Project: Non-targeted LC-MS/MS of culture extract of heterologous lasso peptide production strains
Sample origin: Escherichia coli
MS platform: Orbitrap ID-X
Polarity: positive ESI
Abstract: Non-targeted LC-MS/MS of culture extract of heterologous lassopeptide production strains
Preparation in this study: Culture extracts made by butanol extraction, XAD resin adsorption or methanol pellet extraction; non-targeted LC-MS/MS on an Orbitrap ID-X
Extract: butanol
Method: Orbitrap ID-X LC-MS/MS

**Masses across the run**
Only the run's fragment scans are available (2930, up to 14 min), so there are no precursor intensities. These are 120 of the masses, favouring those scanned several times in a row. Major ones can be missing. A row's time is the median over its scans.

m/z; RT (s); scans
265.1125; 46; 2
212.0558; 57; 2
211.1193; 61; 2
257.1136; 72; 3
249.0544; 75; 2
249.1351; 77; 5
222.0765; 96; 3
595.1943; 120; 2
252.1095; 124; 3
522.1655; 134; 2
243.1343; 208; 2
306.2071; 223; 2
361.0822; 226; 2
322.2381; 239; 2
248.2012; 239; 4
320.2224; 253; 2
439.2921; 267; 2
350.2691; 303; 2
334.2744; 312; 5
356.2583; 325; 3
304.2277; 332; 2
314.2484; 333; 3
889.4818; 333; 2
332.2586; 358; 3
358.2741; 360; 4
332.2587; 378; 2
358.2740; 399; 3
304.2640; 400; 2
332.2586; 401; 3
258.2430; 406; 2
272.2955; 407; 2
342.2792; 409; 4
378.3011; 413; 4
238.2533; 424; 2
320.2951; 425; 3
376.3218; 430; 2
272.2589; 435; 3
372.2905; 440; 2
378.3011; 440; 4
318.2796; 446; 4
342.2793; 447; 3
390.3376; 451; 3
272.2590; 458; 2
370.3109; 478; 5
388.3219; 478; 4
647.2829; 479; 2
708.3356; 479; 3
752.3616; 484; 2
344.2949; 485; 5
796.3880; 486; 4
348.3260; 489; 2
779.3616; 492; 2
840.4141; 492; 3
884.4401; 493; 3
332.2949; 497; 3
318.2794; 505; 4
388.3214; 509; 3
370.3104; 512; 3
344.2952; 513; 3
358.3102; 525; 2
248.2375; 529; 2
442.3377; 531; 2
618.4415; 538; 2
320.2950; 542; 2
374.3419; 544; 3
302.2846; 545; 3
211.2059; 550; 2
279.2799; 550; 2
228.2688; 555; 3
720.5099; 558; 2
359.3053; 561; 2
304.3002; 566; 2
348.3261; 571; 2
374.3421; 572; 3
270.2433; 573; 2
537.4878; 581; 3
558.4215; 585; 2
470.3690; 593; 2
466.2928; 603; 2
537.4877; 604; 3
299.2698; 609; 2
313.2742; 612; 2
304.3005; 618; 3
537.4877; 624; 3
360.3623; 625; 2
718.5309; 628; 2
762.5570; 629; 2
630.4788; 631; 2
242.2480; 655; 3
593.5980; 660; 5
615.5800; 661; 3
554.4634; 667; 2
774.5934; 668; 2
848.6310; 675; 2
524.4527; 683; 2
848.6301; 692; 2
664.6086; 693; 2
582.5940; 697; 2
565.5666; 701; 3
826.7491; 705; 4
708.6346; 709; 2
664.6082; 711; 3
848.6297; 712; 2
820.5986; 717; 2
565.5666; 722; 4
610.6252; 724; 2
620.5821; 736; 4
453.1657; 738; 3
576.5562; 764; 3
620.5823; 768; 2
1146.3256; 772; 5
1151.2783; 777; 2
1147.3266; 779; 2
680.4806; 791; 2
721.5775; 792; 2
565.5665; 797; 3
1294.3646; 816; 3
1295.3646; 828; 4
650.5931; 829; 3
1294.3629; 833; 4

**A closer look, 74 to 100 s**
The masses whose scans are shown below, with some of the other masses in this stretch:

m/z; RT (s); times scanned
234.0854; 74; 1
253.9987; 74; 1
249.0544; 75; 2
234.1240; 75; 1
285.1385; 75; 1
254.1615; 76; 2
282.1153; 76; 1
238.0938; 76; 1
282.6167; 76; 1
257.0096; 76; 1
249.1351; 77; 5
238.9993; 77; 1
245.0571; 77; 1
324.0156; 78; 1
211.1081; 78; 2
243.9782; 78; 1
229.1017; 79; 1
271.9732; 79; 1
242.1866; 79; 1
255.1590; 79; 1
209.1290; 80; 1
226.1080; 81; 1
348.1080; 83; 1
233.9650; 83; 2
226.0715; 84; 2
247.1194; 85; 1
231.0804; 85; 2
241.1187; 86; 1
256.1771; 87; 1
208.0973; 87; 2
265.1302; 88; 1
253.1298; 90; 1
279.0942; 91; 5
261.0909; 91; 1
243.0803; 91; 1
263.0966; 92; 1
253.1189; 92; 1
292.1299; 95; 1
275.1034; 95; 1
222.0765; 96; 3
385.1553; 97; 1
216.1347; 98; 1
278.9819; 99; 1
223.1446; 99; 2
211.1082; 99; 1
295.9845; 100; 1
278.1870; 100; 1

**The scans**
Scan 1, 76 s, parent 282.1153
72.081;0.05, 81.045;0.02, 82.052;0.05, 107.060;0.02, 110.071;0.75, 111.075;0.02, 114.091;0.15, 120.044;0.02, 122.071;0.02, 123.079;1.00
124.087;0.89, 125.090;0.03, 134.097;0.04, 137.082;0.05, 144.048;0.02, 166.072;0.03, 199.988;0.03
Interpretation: Fragments with one fitting formula: 137.082 C6H9N4+, 124.087 C6H10N3+, 114.091 C6H12NO+, 110.071 C5H8N3+, 72.081 C4H10N+. Formula: undetermined. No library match.

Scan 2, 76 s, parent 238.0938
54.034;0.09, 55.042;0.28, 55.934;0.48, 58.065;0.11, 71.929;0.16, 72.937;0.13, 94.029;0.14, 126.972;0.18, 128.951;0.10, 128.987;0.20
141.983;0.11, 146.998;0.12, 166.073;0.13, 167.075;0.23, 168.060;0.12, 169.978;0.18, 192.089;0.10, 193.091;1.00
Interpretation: Composition C9H12N5O3+; not identified further. This scan alone may not settle the call. Much of the strong signal is not assigned to this ion.

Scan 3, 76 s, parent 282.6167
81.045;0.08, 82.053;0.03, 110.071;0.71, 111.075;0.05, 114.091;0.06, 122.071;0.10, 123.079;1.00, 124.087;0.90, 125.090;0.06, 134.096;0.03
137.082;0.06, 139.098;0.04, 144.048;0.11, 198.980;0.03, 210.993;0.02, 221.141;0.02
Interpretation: Fragments with one fitting formula: 81.045 C4H5N2+. Formula: undetermined. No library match.

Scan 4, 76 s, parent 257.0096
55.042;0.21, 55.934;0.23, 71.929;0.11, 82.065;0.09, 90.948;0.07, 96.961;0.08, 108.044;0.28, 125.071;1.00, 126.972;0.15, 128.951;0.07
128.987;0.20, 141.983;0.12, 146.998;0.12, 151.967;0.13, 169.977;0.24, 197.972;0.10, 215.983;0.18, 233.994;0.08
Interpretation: Formula: undetermined. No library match.

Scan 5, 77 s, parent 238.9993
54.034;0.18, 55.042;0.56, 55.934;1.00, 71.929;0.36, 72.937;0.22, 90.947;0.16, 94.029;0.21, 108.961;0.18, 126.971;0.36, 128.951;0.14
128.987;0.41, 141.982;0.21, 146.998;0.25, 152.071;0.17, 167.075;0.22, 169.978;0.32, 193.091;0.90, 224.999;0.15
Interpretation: Formula: undetermined. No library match.

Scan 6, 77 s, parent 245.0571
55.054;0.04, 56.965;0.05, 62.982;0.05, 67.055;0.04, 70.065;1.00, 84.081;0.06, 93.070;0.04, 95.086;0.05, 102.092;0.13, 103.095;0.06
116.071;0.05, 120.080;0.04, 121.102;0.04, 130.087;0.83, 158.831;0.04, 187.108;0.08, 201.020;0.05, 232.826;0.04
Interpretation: Fragments with one fitting formula: 95.086 C7H11+. Formula: undetermined. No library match.

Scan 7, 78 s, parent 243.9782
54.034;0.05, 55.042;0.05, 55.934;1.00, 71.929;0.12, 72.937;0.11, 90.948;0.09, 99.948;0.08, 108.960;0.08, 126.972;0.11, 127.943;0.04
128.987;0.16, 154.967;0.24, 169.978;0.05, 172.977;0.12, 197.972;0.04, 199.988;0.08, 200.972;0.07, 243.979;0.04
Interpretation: Reads as inorganic or metal-containing ion. Confidence 0.80.

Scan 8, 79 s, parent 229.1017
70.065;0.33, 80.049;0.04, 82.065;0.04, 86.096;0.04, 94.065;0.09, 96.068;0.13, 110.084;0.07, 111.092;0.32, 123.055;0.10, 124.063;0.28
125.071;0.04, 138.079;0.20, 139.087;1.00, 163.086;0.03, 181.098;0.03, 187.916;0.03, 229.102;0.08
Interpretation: Fragments with one fitting formula: 139.087 C7H11N2O+, 123.055 C6H7N2O+, 111.092 C6H11N2+, 94.065 C6H8N+, 70.065 C4H8N+. Formula: undetermined. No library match.

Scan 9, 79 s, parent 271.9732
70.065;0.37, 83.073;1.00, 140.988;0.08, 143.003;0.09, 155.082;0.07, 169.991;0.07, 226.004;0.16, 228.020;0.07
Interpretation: Fragments with one fitting formula: 70.065 C4H8N+. Formula: undetermined. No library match.

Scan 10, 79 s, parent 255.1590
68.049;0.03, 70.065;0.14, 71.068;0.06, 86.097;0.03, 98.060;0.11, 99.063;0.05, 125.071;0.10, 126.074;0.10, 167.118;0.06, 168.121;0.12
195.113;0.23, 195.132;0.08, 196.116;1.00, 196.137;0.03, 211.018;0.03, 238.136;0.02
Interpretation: Fragments with one fitting formula: 70.065 C4H8N+. Formula: undetermined. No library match.

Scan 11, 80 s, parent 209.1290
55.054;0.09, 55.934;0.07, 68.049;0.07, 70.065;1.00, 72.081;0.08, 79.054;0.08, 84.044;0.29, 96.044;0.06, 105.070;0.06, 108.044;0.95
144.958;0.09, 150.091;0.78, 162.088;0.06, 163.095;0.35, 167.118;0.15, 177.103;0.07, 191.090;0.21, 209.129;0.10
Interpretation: Composition C11H17N2O2+; not identified further. Confidence 0.97.
Assigned peaks: 55.054 = C4H7+; 68.049 = C4H6N+; 70.065 = C4H8N+; 72.081 = C4H10N+; 79.054 = C6H7+; 84.044 = C4H6NO+; 96.044 = C5H6NO+; 105.070 = C8H9+; 108.044 = C6H6NO+; 150.091 = C9H12NO+ (C2H5NO lost); 167.118 = C9H15N2O+ (C2H2O lost); 177.103 = C10H13N2O+ (CH4O lost); 209.129 = C11H17N2O2+ (precursor)

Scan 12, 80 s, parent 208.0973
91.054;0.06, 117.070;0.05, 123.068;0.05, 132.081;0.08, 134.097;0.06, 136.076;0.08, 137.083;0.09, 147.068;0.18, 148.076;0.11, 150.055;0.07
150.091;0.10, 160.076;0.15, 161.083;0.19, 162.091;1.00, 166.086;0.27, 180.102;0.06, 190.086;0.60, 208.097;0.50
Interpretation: Composition C11H14NO3+; not identified further. Confidence 1.00.
Assigned peaks: 91.054 = C7H7+; 117.070 = C9H9+ (C2H5NO3 lost); 132.081 = C9H10N+ (C2H4O3 lost); 134.097 = C9H12N+ (C2H2O3 lost); 136.076 = C8H10NO+ (C3H4O2 lost); 147.068 = C9H9NO+•; 148.076 = C9H10NO+ (C2H4O2 lost); 150.055 = C8H8NO2+ (C3H6O lost); 150.091 = C9H12NO+ (C2H2O2 lost); 160.076 = C10H10NO+ (CH4O2 lost); 161.083 = C10H11NO+•; 162.091 = C10H12NO+ (CH2O2 lost); 166.086 = C9H12NO2+ (C2H2O lost); 180.102 = C10H14NO2+ (CO lost); 190.086 = C11H12NO2+ (H2O lost); 208.097 = C11H14NO3+ (precursor)

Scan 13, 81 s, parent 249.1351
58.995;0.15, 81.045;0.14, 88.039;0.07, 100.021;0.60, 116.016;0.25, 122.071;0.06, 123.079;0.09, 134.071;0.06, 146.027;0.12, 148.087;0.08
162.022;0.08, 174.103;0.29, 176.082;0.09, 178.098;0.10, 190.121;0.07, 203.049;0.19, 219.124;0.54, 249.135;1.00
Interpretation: Ion formula probably C12H17N4O2+. This scan alone may not settle the call. Confidence 0.77.
Assigned peaks: 81.045 = C4H5N2+; 88.039 = C3H6NO2+; 122.071 = C6H8N3+; 123.079 = C6H9N3+•; 134.071 = C7H8N3+; 148.087 = C8H10N3+; 174.103 = C10H12N3+ (C2H5NO2 lost); 176.082 = C9H10N3O+ (C3H7NO lost); 178.098 = C9H12N3O+ (C3H5NO lost); 190.121 = C10H14N4+•; 219.124 = C11H15N4O+ (CH2O lost); 249.135 = C12H17N4O2+ (precursor)

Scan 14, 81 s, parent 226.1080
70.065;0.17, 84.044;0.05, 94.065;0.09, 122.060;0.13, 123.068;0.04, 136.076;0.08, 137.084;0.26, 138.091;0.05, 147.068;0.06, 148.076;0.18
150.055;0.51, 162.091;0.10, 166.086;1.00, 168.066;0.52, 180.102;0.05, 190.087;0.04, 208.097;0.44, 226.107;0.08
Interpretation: Ion C11H16NO4+, likely [M+H]+ of C11H15NO4; structure open. Confidence 0.98. Likely class: Pyridines and derivatives.
Ranked candidates for C11H15NO4 [M+H]+: 0.17 CCC1OCc2c(CO)cnc(CO)c2O1; 0.11 CC(=O)CC(O)c1c(CO)cnc(C)c1O (in silico); 0.03 CC1(C)OCc2c(CO)cnc(CO)c2O1; 0.69 something else
Assigned peaks: 70.065 = C4H8N+; 84.044 = C4H6NO+; 94.065 = C6H8N+; 122.060 = C7H8NO+; 136.076 = C8H10NO+ (C3H6O3 lost); 137.084 = C8H11NO+•; 138.091 = C8H12NO+ (C3H4O3 lost); 148.076 = C9H10NO+ (C2H6O3 lost); 150.055 = C8H8NO2+ (C3H8O2 lost); 162.091 = C10H12NO+ (CH2O2 + H2O lost); 166.086 = C9H12NO2+ (C2H4O2 lost); 168.066 = C8H10NO3+ (C3H6O lost); 180.102 = C10H14NO2+ (CH2O2 lost); 208.097 = C11H14NO3+ (H2O lost); 226.107 = C11H16NO4+ (precursor)

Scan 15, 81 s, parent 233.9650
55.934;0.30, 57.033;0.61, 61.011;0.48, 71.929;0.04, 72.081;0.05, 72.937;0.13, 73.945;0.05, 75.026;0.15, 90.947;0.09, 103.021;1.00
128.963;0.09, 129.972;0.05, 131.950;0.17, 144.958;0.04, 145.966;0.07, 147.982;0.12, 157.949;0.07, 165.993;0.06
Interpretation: Formula: undetermined. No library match.

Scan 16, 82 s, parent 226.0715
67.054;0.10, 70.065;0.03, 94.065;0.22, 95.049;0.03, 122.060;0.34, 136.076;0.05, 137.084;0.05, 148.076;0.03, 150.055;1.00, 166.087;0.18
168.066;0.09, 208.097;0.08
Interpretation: Ion C10H12NO5+, likely [M+H]+ of C10H11NO5; structure open. Confidence 0.96.
Assigned peaks: 67.054 = C5H7+; 94.065 = C6H8N+; 122.060 = C7H8NO+; 136.076 = C8H10NO+ (C2H2O4 lost); 150.055 = C8H8NO2+ (C2H4O3 lost); 168.066 = C8H10NO3+ (C2H2O2 lost)

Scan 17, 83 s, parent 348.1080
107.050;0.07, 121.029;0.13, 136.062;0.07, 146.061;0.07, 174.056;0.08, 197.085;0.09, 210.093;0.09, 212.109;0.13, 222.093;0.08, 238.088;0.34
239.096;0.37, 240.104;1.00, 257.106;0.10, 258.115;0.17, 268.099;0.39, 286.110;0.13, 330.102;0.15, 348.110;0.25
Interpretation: Fragments with one fitting formula: 136.062 C5H6N5+, 107.050 C7H7O+. Formula: undetermined. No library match.

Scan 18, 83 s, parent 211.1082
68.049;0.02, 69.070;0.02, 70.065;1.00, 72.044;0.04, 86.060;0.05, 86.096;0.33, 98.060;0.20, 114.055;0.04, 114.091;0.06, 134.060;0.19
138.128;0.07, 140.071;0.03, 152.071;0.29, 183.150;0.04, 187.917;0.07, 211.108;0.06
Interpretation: Ion C10H15N2O3+, likely [M+H]+ of C10H14N2O3; structure open. Confidence 0.91.
Ranked candidates for C10H14N2O3 [M+H]+: 0.59 CC(=O)NCc1c(CO)cnc(C)c1O; 0.04 CC(=O)NCc1c(C)cc(C)n(O)c1=O; 0.37 something else
Assigned peaks: 70.065 = C4H8N+; 86.060 = C4H8NO+; 86.096 = C5H12N+; 98.060 = C5H8NO+; 114.091 = C6H12NO+ (C4H3NO2 lost); 134.060 = C8H8NO+ (C2H7NO2 lost); 152.071 = C8H10NO2+ (C2H5NO lost); 211.108 = C10H15N2O3+ (precursor)

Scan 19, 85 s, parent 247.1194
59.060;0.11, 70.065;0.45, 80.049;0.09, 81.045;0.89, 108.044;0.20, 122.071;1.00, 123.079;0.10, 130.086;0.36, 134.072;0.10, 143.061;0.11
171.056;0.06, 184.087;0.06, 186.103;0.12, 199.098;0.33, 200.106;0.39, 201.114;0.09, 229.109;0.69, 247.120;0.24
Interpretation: Composition C12H15N4O2+; not identified further. Confidence 0.99.
Assigned peaks: 59.060 = C2H7N2+; 70.065 = C4H8N+; 80.049 = C5H6N+; 81.045 = C4H5N2+; 108.044 = C6H6NO+; 122.071 = C6H8N3+; 123.079 = C6H9N3+•; 130.086 = C6H12NO2+; 134.072 = C7H8N3+; 143.061 = C9H7N2+; 171.056 = C10H7N2O+ (C2H8N2O lost); 184.087 = C11H10N3+ (CH5NO2 lost); 186.103 = C11H12N3+ (CH3NO2 lost); 199.098 = C11H11N4+ (CH4O2 lost); 200.106 = C11H12N4+•; 201.114 = C11H13N4+ (CH2O2 lost); 229.109 = C12H13N4O+ (H2O lost); 247.120 = C12H15N4O2+ (precursor)

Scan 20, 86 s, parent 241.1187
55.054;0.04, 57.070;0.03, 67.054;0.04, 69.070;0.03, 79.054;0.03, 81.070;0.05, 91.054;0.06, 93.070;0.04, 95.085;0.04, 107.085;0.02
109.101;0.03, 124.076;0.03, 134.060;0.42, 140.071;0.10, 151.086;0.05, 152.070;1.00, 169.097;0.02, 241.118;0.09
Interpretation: Ion C11H17N2O4+, likely [M+H]+ of C11H16N2O4; structure open. Confidence 0.95. Likely class: Pyridines and derivatives.
Ranked candidates for C11H16N2O4 [M+H]+: 0.42 Cc1ncc(CO)c(CNC(C)C(=O)O)c1O; 0.04 Cc1ncc(CO)c(CNC(=O)C(C)O)c1O (in silico); 0.54 something else
Assigned peaks: 67.054 = C5H7+; 81.070 = C6H9+; 91.054 = C7H7+; 93.070 = C7H9+; 95.085 = C7H11+; 134.060 = C8H8NO+; 140.071 = C7H10NO2+; 151.086 = C8H11N2O+ (C3H6O3 lost); 152.070 = C8H10NO2+ (C3H7NO2 lost); 241.118 = C11H17N2O4+ (precursor)

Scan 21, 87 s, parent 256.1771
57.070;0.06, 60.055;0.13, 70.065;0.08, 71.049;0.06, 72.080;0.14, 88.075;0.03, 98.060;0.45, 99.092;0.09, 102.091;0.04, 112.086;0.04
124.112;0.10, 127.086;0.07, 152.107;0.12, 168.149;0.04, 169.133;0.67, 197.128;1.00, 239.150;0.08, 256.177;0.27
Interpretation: Ion C11H22N5O2+, likely [M+H]+ of C11H21N5O2; structure open. Confidence 0.99. Likely class: Carboxylic acids and derivatives.
Ranked candidates for C11H21N5O2 [M+H]+: 0.20 CC(C)C1NC(=O)C(CCCNC(=N)N)NC1=O (in silico); 0.80 something else
Assigned peaks: 57.070 = C4H9+; 70.065 = C4H8N+; 71.049 = C4H7O+; 72.080 = C4H10N+; 98.060 = C5H8NO+; 99.092 = C5H11N2+; 112.086 = C5H10N3+; 124.112 = C8H14N+; 127.086 = C6H11N2O+; 152.107 = C9H14NO+; 169.133 = C9H17N2O+ (C2H5N3O lost); 197.128 = C10H17N2O2+ (CH5N3 lost); 239.150 = C11H19N4O2+ (NH3 lost); 256.177 = C11H22N5O2+ (precursor)

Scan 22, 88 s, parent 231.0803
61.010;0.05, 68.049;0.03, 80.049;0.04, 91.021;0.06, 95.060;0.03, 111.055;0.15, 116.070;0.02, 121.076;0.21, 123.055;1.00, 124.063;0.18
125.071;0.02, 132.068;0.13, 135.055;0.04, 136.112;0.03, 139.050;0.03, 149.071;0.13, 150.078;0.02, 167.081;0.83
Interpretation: Ion formula probably C9H15N2O3S+. Confidence 0.51.
Assigned peaks: 61.010 = C2H5S+; 80.049 = C5H6N+; 91.021 = C3H7OS+; 111.055 = C5H7N2O+; 121.076 = C7H9N2+; 123.055 = C6H7N2O+; 124.063 = C6H8N2O+•; 132.068 = C8H8N2+•; 149.071 = C8H9N2O+; 167.081 = C8H11N2O2+ (CH4OS lost)

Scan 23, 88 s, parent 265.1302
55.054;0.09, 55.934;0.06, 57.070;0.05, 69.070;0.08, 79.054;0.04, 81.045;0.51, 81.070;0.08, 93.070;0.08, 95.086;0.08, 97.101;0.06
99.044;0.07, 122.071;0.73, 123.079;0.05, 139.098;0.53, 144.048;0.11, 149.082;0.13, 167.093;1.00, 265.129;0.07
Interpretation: Ion C12H17N4O3+, likely [M+H]+ of C12H16N4O3; structure open. Confidence 0.70.
Assigned peaks: 55.054 = C4H7+; 57.070 = C4H9+; 69.070 = C5H9+; 79.054 = C6H7+; 81.045 = C4H5N2+; 81.070 = C6H9+; 93.070 = C7H9+; 95.086 = C7H11+; 97.101 = C7H13+; 99.044 = C5H7O2+; 122.071 = C6H8N3+; 139.098 = C6H11N4+; 149.082 = C7H9N4+; 167.093 = C7H11N4O+ (C5H6O2 lost); 265.129 = C12H17N4O3+ (precursor)

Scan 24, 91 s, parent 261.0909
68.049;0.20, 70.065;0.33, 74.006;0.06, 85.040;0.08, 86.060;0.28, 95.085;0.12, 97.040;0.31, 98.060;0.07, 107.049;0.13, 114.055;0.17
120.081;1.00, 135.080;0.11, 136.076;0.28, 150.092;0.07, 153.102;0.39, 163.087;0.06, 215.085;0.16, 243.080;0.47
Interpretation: Tentatively Biotin sulfoxide, O=C(O)CCCCC1C2NC(=O)NC2C[S+]1[O-] or a related isomer (C10H16N2O4S, [M+H]+). Confidence 0.50. Likely class: Biotin and derivatives.
Ranked candidates for C10H16N2O4S [M+H]+: 0.42 Biotin sulfoxide, O=C(O)CCCCC1C2NC(=O)NC2C[S+]1[O-]; 0.04 O=C(O)CCCCC1SC(O)C2NC(=O)NC12; 0.04 O=C(O)CCCCC1SCC2NC(=O)NC21O; 0.50 something else
Assigned peaks: 68.049 = C4H6N+; 70.065 = C4H8N+; 74.006 = C2H4NS+; 85.040 = C3H5N2O+; 86.060 = C4H8NO+; 95.085 = C7H11+; 97.040 = C4H5N2O+; 98.060 = C5H8NO+; 107.049 = C7H7O+; 114.055 = C5H8NO2+; 120.081 = C8H10N+; 135.080 = C9H11O+; 136.076 = C8H10NO+; 150.092 = C9H12NO+; 153.102 = C8H13N2O+; 163.087 = C9H11N2O+; 215.085 = C9H15N2O2S+ (CH2O2 lost); 243.080 = C10H15N2O3S+ (H2O lost)

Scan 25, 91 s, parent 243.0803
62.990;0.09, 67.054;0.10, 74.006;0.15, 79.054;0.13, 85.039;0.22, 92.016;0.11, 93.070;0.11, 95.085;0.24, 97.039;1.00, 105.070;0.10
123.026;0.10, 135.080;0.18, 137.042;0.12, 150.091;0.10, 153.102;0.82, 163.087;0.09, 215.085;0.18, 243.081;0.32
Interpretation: Appears at about the same time as scan 24, and the two masses fit one molecule, C10H16N2O4S, as [M+H]+ there and [M+H-H2O]+ here. From this scan alone: Mass differences fit CO to 215.085. Candidate ion formulas, none certain: C10H15N2O3S+ 0.83. If right, neutral C10H14N2O3S, [M+H]+. If C10H15N2O3S+: assigned ions: 215.085 C9H15N2O2S+, 163.087 C9H11N2O+, 153.102 C8H13N2O+, 150.091 C9H12NO+, 137.042 C8H9S+, 135.080 C9H11O+, 123.026 C7H7S+, 105.070 C8H9+, 97.039 C4H5N2O+, 95.085 C7H11+, 93.070 C7H9+, 92.016 C2H6NOS+, 85.039 C3H5N2O+, 79.054 C6H7+, 74.006 C2H4NS+, 67.054 C5H7+, 62.990 CH3OS+. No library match.

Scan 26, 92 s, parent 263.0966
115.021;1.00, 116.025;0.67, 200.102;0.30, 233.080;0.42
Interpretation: C12H14N4OS, seen as [M+H]+; assigned to Thiochrome, CC1=C(CCO)SC2=Nc3nc(C)ncc3CN21. Confidence 0.93.
Ranked candidates for C12H14N4OS [M+H]+: 0.93 Thiochrome, CC1=C(CCO)SC2=Nc3nc(C)ncc3CN21; 0.07 something else
Assigned peaks: 115.021 = C5H7OS+

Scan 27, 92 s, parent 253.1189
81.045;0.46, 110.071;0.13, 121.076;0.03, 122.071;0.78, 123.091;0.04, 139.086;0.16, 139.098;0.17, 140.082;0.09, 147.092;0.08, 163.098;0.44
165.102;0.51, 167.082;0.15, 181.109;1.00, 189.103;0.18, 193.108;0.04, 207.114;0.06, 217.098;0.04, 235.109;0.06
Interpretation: Ion formula probably C12H17N2O4+. Confidence 0.63.
Assigned peaks: 81.045 = C4H5N2+; 123.091 = C7H11N2+; 139.086 = C7H11N2O+; 147.092 = C9H11N2+; 165.102 = C9H13N2O+ (C3H4O3 lost); 167.082 = C8H11N2O2+ (C4H6O2 lost); 181.109 = C10H15NO2+•; 189.103 = C11H13N2O+ (CH2O2 + H2O lost)

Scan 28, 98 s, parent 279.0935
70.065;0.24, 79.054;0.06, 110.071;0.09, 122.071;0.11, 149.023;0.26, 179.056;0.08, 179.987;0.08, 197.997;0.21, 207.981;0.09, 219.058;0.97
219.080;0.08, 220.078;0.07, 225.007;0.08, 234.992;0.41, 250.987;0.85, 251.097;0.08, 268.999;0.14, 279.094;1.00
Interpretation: Fragments with one fitting formula: 79.054 C6H7+, 70.065 C4H8N+. Formula: undetermined. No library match.

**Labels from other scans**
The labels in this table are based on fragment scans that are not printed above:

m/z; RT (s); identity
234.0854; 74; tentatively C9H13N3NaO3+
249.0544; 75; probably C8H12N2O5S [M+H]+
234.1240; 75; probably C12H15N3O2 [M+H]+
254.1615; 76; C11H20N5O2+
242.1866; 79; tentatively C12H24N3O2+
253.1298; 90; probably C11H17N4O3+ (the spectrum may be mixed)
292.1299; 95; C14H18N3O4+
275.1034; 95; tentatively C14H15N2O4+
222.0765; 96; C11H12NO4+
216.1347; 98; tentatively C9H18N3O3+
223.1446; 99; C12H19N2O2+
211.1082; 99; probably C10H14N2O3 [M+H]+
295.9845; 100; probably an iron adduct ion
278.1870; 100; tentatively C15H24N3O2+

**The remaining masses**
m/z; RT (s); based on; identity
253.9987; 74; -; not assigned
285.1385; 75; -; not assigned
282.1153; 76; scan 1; not assigned
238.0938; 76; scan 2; probably C9H12N5O3+ (the spectrum may be mixed)
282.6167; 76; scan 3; not assigned
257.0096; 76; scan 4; not assigned
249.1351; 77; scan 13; tentatively C12H17N4O2+
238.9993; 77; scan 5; not assigned
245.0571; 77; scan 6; not assigned
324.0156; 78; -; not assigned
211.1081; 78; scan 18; probably C10H14N2O3 [M+H]+
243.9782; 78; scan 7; probably an inorganic or metal-containing ion
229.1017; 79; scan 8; not assigned
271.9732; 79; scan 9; not assigned
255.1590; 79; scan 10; not assigned
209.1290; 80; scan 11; C11H17N2O2+
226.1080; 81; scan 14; probably C11H15NO4 [M+H]+
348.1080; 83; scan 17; not assigned
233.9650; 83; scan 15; not assigned
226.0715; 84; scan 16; probably C10H11NO5 [M+H]+
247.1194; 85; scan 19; C12H15N4O2+
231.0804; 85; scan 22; tentatively C9H15N2O3S+
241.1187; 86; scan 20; probably C11H16N2O4 [M+H]+
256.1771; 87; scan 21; probably C11H21N5O2 [M+H]+
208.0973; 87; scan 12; C11H14NO3+
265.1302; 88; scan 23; probably C12H16N4O3 [M+H]+
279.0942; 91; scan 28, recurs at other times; not assigned (perhaps background, or a peak's tail)
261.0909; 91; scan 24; tentatively Biotin sulfoxide or an isomer, C10H16N2O4S [M+H]+
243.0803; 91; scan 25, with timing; probably [M+H-H2O]+ of the molecule that gives 261.0909 (tentatively Biotin sulfoxide or an isomer)
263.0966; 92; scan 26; Thiochrome, C12H14N4OS [M+H]+
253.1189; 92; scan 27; tentatively C12H17N2O4+
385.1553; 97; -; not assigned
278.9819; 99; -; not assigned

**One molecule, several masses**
- At 91 s, 2 masses probably come from one molecule, tentatively Biotin sulfoxide or an isomer (C10H16N2O4S): 261.0909 [M+H]+ and 243.0803 [M+H-H2O]+.